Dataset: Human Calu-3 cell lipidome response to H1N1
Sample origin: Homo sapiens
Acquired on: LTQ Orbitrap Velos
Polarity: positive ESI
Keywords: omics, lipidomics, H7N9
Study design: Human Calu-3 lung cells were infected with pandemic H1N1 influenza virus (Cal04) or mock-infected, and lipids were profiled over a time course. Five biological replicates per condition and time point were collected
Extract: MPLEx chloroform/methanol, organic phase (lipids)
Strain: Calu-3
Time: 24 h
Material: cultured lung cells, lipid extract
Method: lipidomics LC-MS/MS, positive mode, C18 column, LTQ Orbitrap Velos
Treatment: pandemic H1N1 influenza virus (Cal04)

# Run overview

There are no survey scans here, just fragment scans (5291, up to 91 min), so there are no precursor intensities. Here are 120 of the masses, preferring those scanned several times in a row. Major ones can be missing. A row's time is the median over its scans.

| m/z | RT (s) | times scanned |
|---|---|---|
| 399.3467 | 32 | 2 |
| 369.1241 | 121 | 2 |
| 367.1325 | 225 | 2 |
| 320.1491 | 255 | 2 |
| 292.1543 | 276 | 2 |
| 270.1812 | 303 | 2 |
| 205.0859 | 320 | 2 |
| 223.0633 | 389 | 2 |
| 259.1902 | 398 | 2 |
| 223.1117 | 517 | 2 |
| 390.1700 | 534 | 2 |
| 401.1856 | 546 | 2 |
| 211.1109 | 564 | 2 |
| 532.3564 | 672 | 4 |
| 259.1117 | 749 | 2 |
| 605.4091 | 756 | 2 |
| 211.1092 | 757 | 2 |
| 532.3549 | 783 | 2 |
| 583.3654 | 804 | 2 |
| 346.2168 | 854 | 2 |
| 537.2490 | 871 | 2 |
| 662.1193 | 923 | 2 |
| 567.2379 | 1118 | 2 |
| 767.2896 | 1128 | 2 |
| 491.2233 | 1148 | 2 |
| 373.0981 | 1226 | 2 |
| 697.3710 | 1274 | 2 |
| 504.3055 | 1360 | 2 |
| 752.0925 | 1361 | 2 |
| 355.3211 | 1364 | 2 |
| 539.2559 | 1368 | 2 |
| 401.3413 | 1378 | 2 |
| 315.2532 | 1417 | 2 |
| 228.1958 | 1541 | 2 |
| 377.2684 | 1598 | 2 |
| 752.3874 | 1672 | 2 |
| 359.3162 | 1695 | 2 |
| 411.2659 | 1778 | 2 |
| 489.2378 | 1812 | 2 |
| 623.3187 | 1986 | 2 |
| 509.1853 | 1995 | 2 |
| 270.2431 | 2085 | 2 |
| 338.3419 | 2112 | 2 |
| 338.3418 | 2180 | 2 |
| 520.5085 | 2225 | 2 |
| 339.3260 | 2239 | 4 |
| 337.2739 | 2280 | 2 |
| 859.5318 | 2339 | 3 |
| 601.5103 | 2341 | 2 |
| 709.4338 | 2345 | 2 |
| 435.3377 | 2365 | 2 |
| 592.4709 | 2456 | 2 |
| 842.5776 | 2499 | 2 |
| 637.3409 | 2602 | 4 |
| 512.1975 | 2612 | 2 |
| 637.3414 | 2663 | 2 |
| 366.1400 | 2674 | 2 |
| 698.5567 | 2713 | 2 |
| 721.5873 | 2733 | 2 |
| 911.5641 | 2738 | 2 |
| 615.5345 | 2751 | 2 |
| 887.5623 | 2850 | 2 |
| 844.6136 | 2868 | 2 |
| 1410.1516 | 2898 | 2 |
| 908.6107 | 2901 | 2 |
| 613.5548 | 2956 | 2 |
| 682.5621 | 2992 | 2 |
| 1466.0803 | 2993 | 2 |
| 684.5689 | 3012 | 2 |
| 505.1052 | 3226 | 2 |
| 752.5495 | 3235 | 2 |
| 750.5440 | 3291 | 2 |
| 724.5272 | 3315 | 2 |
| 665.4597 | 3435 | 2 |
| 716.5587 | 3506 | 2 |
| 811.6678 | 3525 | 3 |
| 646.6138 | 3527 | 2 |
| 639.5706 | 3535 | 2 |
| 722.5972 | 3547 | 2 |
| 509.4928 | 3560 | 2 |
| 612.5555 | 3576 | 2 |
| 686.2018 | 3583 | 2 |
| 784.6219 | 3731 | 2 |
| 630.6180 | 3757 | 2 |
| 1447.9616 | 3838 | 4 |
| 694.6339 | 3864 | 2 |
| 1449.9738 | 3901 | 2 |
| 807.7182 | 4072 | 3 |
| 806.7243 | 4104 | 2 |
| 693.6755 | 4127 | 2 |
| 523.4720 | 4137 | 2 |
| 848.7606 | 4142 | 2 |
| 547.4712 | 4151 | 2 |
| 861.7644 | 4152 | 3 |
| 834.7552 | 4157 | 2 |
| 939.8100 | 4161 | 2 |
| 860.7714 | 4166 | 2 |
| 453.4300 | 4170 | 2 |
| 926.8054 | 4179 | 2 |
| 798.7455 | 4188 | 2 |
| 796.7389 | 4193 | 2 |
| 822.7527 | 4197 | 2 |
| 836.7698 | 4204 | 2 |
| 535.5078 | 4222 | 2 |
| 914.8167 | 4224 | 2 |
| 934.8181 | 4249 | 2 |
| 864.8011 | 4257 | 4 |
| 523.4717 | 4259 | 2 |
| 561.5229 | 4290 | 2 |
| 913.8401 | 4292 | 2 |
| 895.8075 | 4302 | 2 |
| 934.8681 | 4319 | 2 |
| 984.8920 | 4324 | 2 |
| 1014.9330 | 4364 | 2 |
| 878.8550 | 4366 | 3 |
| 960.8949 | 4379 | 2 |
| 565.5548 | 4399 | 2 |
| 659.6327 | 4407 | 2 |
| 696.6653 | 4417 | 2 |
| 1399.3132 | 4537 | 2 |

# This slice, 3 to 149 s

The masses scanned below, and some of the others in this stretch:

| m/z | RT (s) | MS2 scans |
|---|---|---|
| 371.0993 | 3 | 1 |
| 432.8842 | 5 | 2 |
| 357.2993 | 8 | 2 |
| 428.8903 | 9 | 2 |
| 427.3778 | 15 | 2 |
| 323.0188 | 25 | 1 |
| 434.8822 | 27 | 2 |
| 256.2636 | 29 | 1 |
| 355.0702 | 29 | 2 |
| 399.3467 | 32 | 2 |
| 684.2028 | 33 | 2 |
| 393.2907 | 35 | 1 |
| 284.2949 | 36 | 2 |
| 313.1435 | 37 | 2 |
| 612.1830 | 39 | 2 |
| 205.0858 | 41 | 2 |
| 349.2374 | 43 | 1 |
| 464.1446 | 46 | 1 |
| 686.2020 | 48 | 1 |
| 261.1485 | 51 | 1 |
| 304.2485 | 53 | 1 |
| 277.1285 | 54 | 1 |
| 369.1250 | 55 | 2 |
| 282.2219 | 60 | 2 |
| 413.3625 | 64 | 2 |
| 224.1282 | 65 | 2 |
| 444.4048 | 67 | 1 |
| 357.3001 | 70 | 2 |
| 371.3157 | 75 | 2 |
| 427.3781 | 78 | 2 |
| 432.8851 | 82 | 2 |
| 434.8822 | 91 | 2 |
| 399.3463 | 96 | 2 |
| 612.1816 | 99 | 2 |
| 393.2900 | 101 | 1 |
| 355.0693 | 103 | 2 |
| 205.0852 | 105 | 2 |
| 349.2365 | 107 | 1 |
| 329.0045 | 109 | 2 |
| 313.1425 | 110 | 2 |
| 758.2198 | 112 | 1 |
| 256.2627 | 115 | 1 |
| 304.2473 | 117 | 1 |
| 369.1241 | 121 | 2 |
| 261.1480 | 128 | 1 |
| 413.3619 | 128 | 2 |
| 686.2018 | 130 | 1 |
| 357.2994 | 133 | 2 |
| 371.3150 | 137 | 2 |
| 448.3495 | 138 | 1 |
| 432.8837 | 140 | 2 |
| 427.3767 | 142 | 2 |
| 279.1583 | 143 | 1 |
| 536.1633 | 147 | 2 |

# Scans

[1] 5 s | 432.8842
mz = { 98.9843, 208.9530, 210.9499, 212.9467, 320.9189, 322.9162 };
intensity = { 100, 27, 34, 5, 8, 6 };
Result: Reads as inorganic or metal-containing ion. Confidence 0.80.

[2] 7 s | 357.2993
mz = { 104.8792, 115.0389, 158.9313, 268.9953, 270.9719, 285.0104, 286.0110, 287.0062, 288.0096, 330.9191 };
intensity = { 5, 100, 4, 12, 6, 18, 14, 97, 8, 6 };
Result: Likely formula C21H40O4 ([M+H]+, ion C21H41O4+).

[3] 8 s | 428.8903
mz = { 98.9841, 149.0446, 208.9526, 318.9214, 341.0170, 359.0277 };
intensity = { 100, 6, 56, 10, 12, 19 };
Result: Likely Tris(1,3-dichloro-2-propyl) phosphate, O=P(OC(CCl)CCl)(OC(CCl)CCl)OC(CCl)CCl or a close isomer (C9H15Cl6O4P, [M+H]+). Confidence 0.77. Likely class: Organic phosphoric acids and derivatives.
Possible structures for C9H15Cl6O4P [M+H]+ (probability):
  Tris(1,3-dichloro-2-propyl) phosphate, O=P(OC(CCl)CCl)(OC(CCl)CCl)OC(CCl)CCl, p=0.40
  something else, p=0.60
Assigned peaks:
  208.9526 C3H8Cl2O4P+

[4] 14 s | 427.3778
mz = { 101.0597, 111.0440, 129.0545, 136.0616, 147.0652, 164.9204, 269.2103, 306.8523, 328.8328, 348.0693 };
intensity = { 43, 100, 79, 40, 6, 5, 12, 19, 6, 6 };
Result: Likely formula C26H50O4 ([M+H]+, ion C26H51O4+). Confidence 0.96. Likely class: Fatty Acyls.
Possible structures for C26H50O4 [M+H]+ (probability):
  bis(8-methylnonyl) hexanedioate, CC(C)CCCCCCCOC(=O)CCCCC(=O)OCCCCCCCC(C)C, p=0.21
  didecyl hexanedioate, CCCCCCCCCCOC(=O)CCCCC(=O)OCCCCCCCCCC, p=0.08
  bis(5-methyl-2-propan-2-ylhexyl) hexanedioate, CC(C)CCC(COC(=O)CCCCC(=O)OCC(CCC(C)C)C(C)C)C(C)C, p=0.03
  something else, p=0.68
Assigned peaks:
  269.2103 C16H29O3+
  147.0652 C6H11O4+
  129.0545 C6H9O3+
  111.0440 C6H7O2+
  101.0597 C5H9O2+

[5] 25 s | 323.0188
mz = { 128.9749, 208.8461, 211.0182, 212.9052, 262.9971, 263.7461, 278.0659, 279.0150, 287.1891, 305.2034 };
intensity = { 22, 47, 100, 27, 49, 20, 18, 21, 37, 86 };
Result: Ion formula probably C17H7O7+.

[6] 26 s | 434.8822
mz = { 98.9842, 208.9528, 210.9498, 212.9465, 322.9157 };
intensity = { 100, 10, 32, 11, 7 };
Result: Reads as inorganic or metal-containing ion. Confidence 0.80.

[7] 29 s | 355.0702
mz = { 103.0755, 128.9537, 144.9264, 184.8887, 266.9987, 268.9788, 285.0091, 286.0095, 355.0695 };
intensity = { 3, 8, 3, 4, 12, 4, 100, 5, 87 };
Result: Reads as siloxane background ion. Confidence 0.95.

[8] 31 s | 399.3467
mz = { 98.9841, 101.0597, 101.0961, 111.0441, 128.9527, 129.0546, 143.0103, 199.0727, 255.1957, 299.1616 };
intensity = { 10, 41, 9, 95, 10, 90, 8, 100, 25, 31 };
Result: Composition C24H47O4+; not identified further. Confidence 0.97. Likely class: Fatty Acyls.
Assigned peaks:
  255.1957 C15H27O3+
  129.0546 C6H9O3+
  111.0441 C6H7O2+
  101.0961 C6H13O+
  101.0597 C5H9O2+

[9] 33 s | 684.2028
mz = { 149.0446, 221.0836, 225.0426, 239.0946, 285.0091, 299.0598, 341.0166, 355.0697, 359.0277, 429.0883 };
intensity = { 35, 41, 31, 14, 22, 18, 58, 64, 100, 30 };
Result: Reads as siloxane background ion. Confidence 0.95.

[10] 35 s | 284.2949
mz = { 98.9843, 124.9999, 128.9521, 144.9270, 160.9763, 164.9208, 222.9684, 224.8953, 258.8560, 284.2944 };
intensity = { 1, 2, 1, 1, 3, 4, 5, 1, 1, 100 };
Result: Reads as inorganic or metal-containing ion. Confidence 0.80.

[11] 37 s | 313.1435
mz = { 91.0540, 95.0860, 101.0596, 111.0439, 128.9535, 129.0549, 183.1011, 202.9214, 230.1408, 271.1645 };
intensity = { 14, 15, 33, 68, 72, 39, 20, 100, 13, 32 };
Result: Ion formula probably C19H21O4+. This scan alone may not settle the call.

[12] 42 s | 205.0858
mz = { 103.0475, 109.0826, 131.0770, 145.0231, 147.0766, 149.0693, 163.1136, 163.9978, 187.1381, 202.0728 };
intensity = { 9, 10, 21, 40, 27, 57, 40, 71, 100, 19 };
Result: Ion formula probably C12H13O3+. This scan alone may not settle the call. Much of the strong signal is not assigned to this ion.

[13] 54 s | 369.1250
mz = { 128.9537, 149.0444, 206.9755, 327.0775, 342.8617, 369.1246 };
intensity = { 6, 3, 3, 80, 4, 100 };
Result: [M+H]+ of C21H21O4P; best candidate, uncertain: 2-Isopropylphenyl diphenyl phosphate, CC(C)c1ccccc1OP(=O)(Oc1ccccc1)Oc1ccccc1. This scan alone may not settle the call. Confidence 0.62.
Possible structures for C21H21O4P [M+H]+ (probability):
  2-Isopropylphenyl diphenyl phosphate, CC(C)c1ccccc1OP(=O)(Oc1ccccc1)Oc1ccccc1, p=0.62
  diphenyl (4-propan-2-ylphenyl) phosphate, CC(C)c1ccc(OP(=O)(Oc2ccccc2)Oc2ccccc2)cc1, p=0.06
  something else, p=0.32
Assigned peaks:
  369.1246 precursor
  327.0775 C18H16O4P+

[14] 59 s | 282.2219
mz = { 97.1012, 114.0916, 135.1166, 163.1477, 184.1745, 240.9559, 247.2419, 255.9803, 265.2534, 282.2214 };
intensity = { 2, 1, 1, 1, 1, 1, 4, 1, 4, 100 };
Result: Low-mass fragments fit 163.1477 C12H19+, 135.1166 C10H15+, 97.1012 C7H13+. No formula scored well. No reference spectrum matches.

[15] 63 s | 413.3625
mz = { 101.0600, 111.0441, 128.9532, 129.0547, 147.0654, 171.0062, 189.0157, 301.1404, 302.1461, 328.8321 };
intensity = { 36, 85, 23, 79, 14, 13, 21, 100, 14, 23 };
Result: Likely formula C25H48O4 ([M+H]+, ion C25H49O4+).

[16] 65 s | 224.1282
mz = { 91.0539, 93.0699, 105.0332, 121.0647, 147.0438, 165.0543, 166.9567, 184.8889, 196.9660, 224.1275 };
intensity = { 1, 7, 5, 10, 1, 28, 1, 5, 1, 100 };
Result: Composition C12H18NO3+; not identified further. Confidence 0.99.
Assigned peaks:
  224.1275 precursor
  165.0543 C9H9O3+
  147.0438 C9H7O2+
  121.0647 C8H9O+
  105.0332 C7H5O+
  93.0699 C7H9+

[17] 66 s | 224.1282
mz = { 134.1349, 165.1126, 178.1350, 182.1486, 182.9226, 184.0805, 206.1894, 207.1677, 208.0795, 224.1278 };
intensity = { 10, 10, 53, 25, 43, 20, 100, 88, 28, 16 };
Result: Composition C12H18NO3+; not identified further. This scan alone may not settle the call. Much of the strong signal is not assigned to this ion.

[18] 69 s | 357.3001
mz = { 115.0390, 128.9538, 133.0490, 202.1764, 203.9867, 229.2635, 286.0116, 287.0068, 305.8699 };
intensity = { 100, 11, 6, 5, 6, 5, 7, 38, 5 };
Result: Likely formula C21H40O4 ([M+H]+, ion C21H41O4+). Confidence 0.96. Likely class: Fatty Acyls.
Assigned peaks:
  133.0490 C5H9O4+
  115.0390 C5H7O3+

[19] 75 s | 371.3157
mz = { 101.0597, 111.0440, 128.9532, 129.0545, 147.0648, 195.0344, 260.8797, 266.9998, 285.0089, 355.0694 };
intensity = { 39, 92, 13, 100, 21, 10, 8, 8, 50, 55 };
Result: Likely Di(2-ethylhexyl) adipate, CCCCC(CC)COC(=O)CCCCC(=O)OCC(CC)CCCC (C22H42O4, [M+H]+). Confidence 0.75. Likely class: Fatty Acyls. This scan alone may not settle the call.
Possible structures for C22H42O4 [M+H]+ (probability):
  Di(2-ethylhexyl) adipate, CCCCC(CC)COC(=O)CCCCC(=O)OCC(CC)CCCC, p=0.75
  Dioctyl adipate, CCCCCCCCOC(=O)CCCCC(=O)OCCCCCCCC, p=0.05
  something else, p=0.20
Assigned peaks:
  147.0648 C6H11O4+
  129.0545 C6H9O3+
  111.0440 C6H7O2+
  101.0597 C5H9O2+

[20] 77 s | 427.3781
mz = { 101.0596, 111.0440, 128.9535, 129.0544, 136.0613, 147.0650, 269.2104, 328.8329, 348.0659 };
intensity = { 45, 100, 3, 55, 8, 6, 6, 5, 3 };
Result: Likely formula C26H50O4 ([M+H]+, ion C26H51O4+). Confidence 0.99. Likely class: Fatty Acyls.
Possible structures for C26H50O4 [M+H]+ (probability):
  bis(8-methylnonyl) hexanedioate, CC(C)CCCCCCCOC(=O)CCCCC(=O)OCCCCCCCC(C)C, p=0.21
  didecyl hexanedioate, CCCCCCCCCCOC(=O)CCCCC(=O)OCCCCCCCCCC, p=0.08
  bis(5-methyl-2-propan-2-ylhexyl) hexanedioate, CC(C)CCC(COC(=O)CCCCC(=O)OCC(CCC(C)C)C(C)C)C(C)C, p=0.03
  something else, p=0.68
Assigned peaks:
  269.2104 C16H29O3+
  147.0650 C6H11O4+
  129.0544 C6H9O3+
  111.0440 C6H7O2+
  101.0596 C5H9O2+

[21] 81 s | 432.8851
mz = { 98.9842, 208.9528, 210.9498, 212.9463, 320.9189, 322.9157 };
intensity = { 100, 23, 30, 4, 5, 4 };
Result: Reads as inorganic or metal-containing ion. Confidence 0.80.

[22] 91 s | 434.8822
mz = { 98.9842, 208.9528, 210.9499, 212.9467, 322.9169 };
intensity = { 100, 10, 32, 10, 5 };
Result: Reads as inorganic or metal-containing ion. Confidence 0.80.

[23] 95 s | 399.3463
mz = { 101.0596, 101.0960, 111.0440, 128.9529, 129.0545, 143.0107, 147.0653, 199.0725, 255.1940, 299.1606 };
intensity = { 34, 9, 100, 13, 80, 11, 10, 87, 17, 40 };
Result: Likely formula C24H46O4 ([M+H]+, ion C24H47O4+). Confidence 0.97.
Possible structures for C24H46O4 [M+H]+ (probability):
  bis(7-methyloctyl) hexanedioate, CC(C)CCCCCCOC(=O)CCCCC(=O)OCCCCCCC(C)C, p=0.13
  bis(3,5,5-trimethylhexyl) hexanedioate, CC(CCOC(=O)CCCCC(=O)OCCC(C)CC(C)(C)C)CC(C)(C)C, p=0.05
  dinonyl hexanedioate, CCCCCCCCCOC(=O)CCCCC(=O)OCCCCCCCCC, p=0.04
  something else, p=0.78
Assigned peaks:
  255.1940 C15H27O3+
  147.0653 C6H11O4+
  129.0545 C6H9O3+
  111.0440 C6H7O2+
  101.0960 C6H13O+
  101.0596 C5H9O2+

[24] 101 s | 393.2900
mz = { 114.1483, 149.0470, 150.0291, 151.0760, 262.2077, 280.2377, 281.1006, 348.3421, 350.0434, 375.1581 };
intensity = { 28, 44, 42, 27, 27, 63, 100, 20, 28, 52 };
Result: Low-mass fragments fit 151.0760 C9H11O2+, 150.0291 C6H4N3O2+. No formula scored well. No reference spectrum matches.

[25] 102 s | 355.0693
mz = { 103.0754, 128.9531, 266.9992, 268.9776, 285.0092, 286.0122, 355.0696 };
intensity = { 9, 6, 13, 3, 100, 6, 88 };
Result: Reads as siloxane background ion. Confidence 0.95.

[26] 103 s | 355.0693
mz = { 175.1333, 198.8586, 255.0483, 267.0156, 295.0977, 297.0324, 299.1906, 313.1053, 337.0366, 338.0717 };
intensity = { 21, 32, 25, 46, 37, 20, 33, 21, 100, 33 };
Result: Reads as siloxane background ion. This scan alone may not settle the call. Confidence 0.93.

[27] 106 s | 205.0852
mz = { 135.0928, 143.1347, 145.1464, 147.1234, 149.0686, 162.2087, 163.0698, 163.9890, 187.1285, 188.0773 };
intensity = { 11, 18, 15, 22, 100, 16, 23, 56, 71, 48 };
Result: Reads as inorganic or metal-containing ion. This scan alone may not settle the call. Confidence 0.77.

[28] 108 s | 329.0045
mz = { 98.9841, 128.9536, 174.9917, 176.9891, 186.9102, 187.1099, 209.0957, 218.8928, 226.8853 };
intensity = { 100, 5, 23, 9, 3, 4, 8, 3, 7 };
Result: Reads as inorganic or metal-containing ion. Confidence 0.80.

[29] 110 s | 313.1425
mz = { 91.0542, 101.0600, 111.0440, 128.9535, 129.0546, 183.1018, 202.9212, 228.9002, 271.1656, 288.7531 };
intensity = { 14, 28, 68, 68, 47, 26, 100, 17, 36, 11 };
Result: Ion formula probably C19H21O4+. This scan alone may not settle the call.

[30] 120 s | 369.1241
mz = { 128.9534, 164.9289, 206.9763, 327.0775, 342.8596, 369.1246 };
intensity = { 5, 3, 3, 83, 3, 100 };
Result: [M+H]+ of C21H21O4P; best candidate, uncertain: 2-Isopropylphenyl diphenyl phosphate, CC(C)c1ccccc1OP(=O)(Oc1ccccc1)Oc1ccccc1. This scan alone may not settle the call. Confidence 0.61.
Possible structures for C21H21O4P [M+H]+ (probability):
  2-Isopropylphenyl diphenyl phosphate, CC(C)c1ccccc1OP(=O)(Oc1ccccc1)Oc1ccccc1, p=0.61
  diphenyl (4-propan-2-ylphenyl) phosphate, CC(C)c1ccc(OP(=O)(Oc2ccccc2)Oc2ccccc2)cc1, p=0.03
  something else, p=0.36
Assigned peaks:
  369.1246 precursor
  327.0775 C18H16O4P+

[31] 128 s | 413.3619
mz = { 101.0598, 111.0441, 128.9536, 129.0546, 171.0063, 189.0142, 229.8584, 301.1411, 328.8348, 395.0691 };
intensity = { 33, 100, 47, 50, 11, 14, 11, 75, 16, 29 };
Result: Likely formula C25H48O4 ([M+H]+, ion C25H49O4+).

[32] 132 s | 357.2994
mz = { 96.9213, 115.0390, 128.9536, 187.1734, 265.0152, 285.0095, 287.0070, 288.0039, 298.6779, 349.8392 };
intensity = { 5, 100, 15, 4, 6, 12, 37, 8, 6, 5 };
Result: Likely formula C21H40O4 ([M+H]+, ion C21H41O4+). Confidence 0.95.
Assigned peaks:
  115.0390 C5H7O3+

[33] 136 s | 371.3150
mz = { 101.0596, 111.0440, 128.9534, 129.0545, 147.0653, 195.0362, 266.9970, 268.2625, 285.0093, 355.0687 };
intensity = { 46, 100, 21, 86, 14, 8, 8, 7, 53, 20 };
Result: Likely Di(2-ethylhexyl) adipate, CCCCC(CC)COC(=O)CCCCC(=O)OCC(CC)CCCC (C22H42O4, [M+H]+). Confidence 0.75. Likely class: Fatty Acyls. This scan alone may not settle the call.
Possible structures for C22H42O4 [M+H]+ (probability):
  Di(2-ethylhexyl) adipate, CCCCC(CC)COC(=O)CCCCC(=O)OCC(CC)CCCC, p=0.75
  Dioctyl adipate, CCCCCCCCOC(=O)CCCCC(=O)OCCCCCCCC, p=0.05
  something else, p=0.20
Assigned peaks:
  147.0653 C6H11O4+
  129.0545 C6H9O3+
  111.0440 C6H7O2+
  101.0596 C5H9O2+

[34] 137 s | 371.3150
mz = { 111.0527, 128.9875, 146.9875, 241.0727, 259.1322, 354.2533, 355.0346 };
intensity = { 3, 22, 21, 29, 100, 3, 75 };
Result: Composition C22H43O4+; not identified further. This scan alone may not settle the call. Much of the strong signal is not assigned to this ion.

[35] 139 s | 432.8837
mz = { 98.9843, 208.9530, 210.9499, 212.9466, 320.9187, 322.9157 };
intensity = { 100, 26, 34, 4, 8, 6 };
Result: Reads as inorganic or metal-containing ion. Confidence 0.80.

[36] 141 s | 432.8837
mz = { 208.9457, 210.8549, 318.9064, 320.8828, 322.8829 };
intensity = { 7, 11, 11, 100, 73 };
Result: Reads as inorganic or metal-containing ion. This scan alone may not settle the call. Confidence 0.69.

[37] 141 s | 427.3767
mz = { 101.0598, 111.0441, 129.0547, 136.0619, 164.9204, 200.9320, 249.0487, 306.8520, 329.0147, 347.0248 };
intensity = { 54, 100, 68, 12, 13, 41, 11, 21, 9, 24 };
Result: Likely formula C26H50O4 ([M+H]+, ion C26H51O4+). This scan alone may not settle the call. Confidence 0.79.
Assigned peaks:
  129.0547 C6H9O3+
  111.0441 C6H7O2+
  101.0598 C5H9O2+

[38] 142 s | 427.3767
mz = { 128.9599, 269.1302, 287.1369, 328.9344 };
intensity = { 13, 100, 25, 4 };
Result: Ion formula probably C26H51O4+. This scan alone may not settle the call. Much of the strong signal is not assigned to this ion.

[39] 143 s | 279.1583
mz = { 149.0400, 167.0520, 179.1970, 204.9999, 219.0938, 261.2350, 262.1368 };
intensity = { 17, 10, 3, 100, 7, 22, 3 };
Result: Ion formula probably C16H23O4+. This scan alone may not settle the call. Much of the strong signal is not assigned to this ion.

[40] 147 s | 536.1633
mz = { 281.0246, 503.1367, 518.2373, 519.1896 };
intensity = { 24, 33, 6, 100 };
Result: Reads as siloxane background ion. This scan alone may not settle the call. Confidence 0.93.

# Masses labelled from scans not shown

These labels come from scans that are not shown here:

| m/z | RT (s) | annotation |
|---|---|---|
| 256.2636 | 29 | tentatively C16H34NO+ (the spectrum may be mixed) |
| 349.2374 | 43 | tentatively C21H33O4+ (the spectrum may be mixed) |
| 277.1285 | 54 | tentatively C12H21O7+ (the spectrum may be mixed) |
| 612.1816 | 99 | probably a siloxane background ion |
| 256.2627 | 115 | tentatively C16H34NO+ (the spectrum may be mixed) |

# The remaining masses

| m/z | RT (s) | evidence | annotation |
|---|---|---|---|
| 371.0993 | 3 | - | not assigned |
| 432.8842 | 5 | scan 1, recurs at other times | probably an inorganic or metal-containing ion (perhaps background, or a peak's tail) |
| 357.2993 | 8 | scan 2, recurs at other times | probably C21H40O4 [M+H]+ (perhaps background, or a peak's tail) |
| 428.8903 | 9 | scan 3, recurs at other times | likely Tris(1,3-dichloro-2-propyl) phosphate or an isomer, C9H15Cl6O4P [M+H]+, usually a lab contaminant (perhaps background, or a peak's tail) |
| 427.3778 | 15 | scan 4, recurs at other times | probably C26H50O4 [M+H]+ (perhaps background, or a peak's tail) |
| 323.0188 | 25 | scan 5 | tentatively C17H7O7+ |
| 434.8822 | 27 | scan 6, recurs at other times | probably an inorganic or metal-containing ion (perhaps background, or a peak's tail) |
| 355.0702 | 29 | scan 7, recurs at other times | probably a siloxane background ion (perhaps background, or a peak's tail) |
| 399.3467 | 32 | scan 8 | C24H47O4+ |
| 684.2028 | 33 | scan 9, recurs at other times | probably a siloxane background ion (perhaps background, or a peak's tail) |
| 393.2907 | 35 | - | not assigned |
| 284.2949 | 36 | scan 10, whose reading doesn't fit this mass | not assigned |
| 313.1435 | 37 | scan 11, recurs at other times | tentatively C19H21O4+ (perhaps background, or a peak's tail) |
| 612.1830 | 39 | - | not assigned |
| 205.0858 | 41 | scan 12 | tentatively C12H13O3+ (the spectrum may be mixed) |
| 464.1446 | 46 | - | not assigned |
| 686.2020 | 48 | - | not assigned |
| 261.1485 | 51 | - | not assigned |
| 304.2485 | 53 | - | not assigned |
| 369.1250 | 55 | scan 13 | tentatively 2-Isopropylphenyl diphenyl phosphate, C21H21O4P [M+H]+, usually a lab contaminant |
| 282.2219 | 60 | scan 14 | not assigned |
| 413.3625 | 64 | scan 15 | probably C25H48O4 [M+H]+ |
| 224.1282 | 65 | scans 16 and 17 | C12H18NO3+ |
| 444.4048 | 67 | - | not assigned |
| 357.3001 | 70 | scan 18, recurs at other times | probably C21H40O4 [M+H]+ (perhaps background, or a peak's tail) |
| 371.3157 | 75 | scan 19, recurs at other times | likely Di(2-ethylhexyl) adipate, C22H42O4 [M+H]+, usually a lab contaminant (perhaps background, or a peak's tail) |
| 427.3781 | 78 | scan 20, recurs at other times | probably C26H50O4 [M+H]+ (perhaps background, or a peak's tail) |
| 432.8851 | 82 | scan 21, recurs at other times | probably an inorganic or metal-containing ion (perhaps background, or a peak's tail) |
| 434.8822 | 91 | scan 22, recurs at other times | probably an inorganic or metal-containing ion (perhaps background, or a peak's tail) |
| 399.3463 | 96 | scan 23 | probably C24H46O4 [M+H]+ |
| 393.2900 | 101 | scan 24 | not assigned |
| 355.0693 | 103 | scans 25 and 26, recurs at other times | probably a siloxane background ion (perhaps background, or a peak's tail) |
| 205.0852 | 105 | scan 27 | probably an inorganic or metal-containing ion |
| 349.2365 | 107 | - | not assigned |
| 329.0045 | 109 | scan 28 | probably an inorganic or metal-containing ion |
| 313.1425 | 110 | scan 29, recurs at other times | tentatively C19H21O4+ (perhaps background, or a peak's tail) |
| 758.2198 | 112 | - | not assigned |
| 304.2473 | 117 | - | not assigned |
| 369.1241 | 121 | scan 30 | tentatively 2-Isopropylphenyl diphenyl phosphate, C21H21O4P [M+H]+, usually a lab contaminant |
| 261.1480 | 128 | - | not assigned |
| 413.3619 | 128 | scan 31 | probably C25H48O4 [M+H]+ |
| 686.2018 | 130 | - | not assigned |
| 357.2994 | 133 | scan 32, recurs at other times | probably C21H40O4 [M+H]+ (perhaps background, or a peak's tail) |
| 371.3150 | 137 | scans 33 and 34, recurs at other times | likely Di(2-ethylhexyl) adipate, C22H42O4 [M+H]+, usually a lab contaminant (perhaps background, or a peak's tail) |
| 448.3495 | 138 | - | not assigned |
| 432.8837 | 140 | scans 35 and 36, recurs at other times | probably an inorganic or metal-containing ion (perhaps background, or a peak's tail) |
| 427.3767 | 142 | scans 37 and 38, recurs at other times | probably C26H50O4 [M+H]+ (perhaps background, or a peak's tail) |
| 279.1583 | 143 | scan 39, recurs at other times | tentatively C16H23O4+ (the spectrum may be mixed) (perhaps background, or a peak's tail) |
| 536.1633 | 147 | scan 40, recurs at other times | probably a siloxane background ion (perhaps background, or a peak's tail) |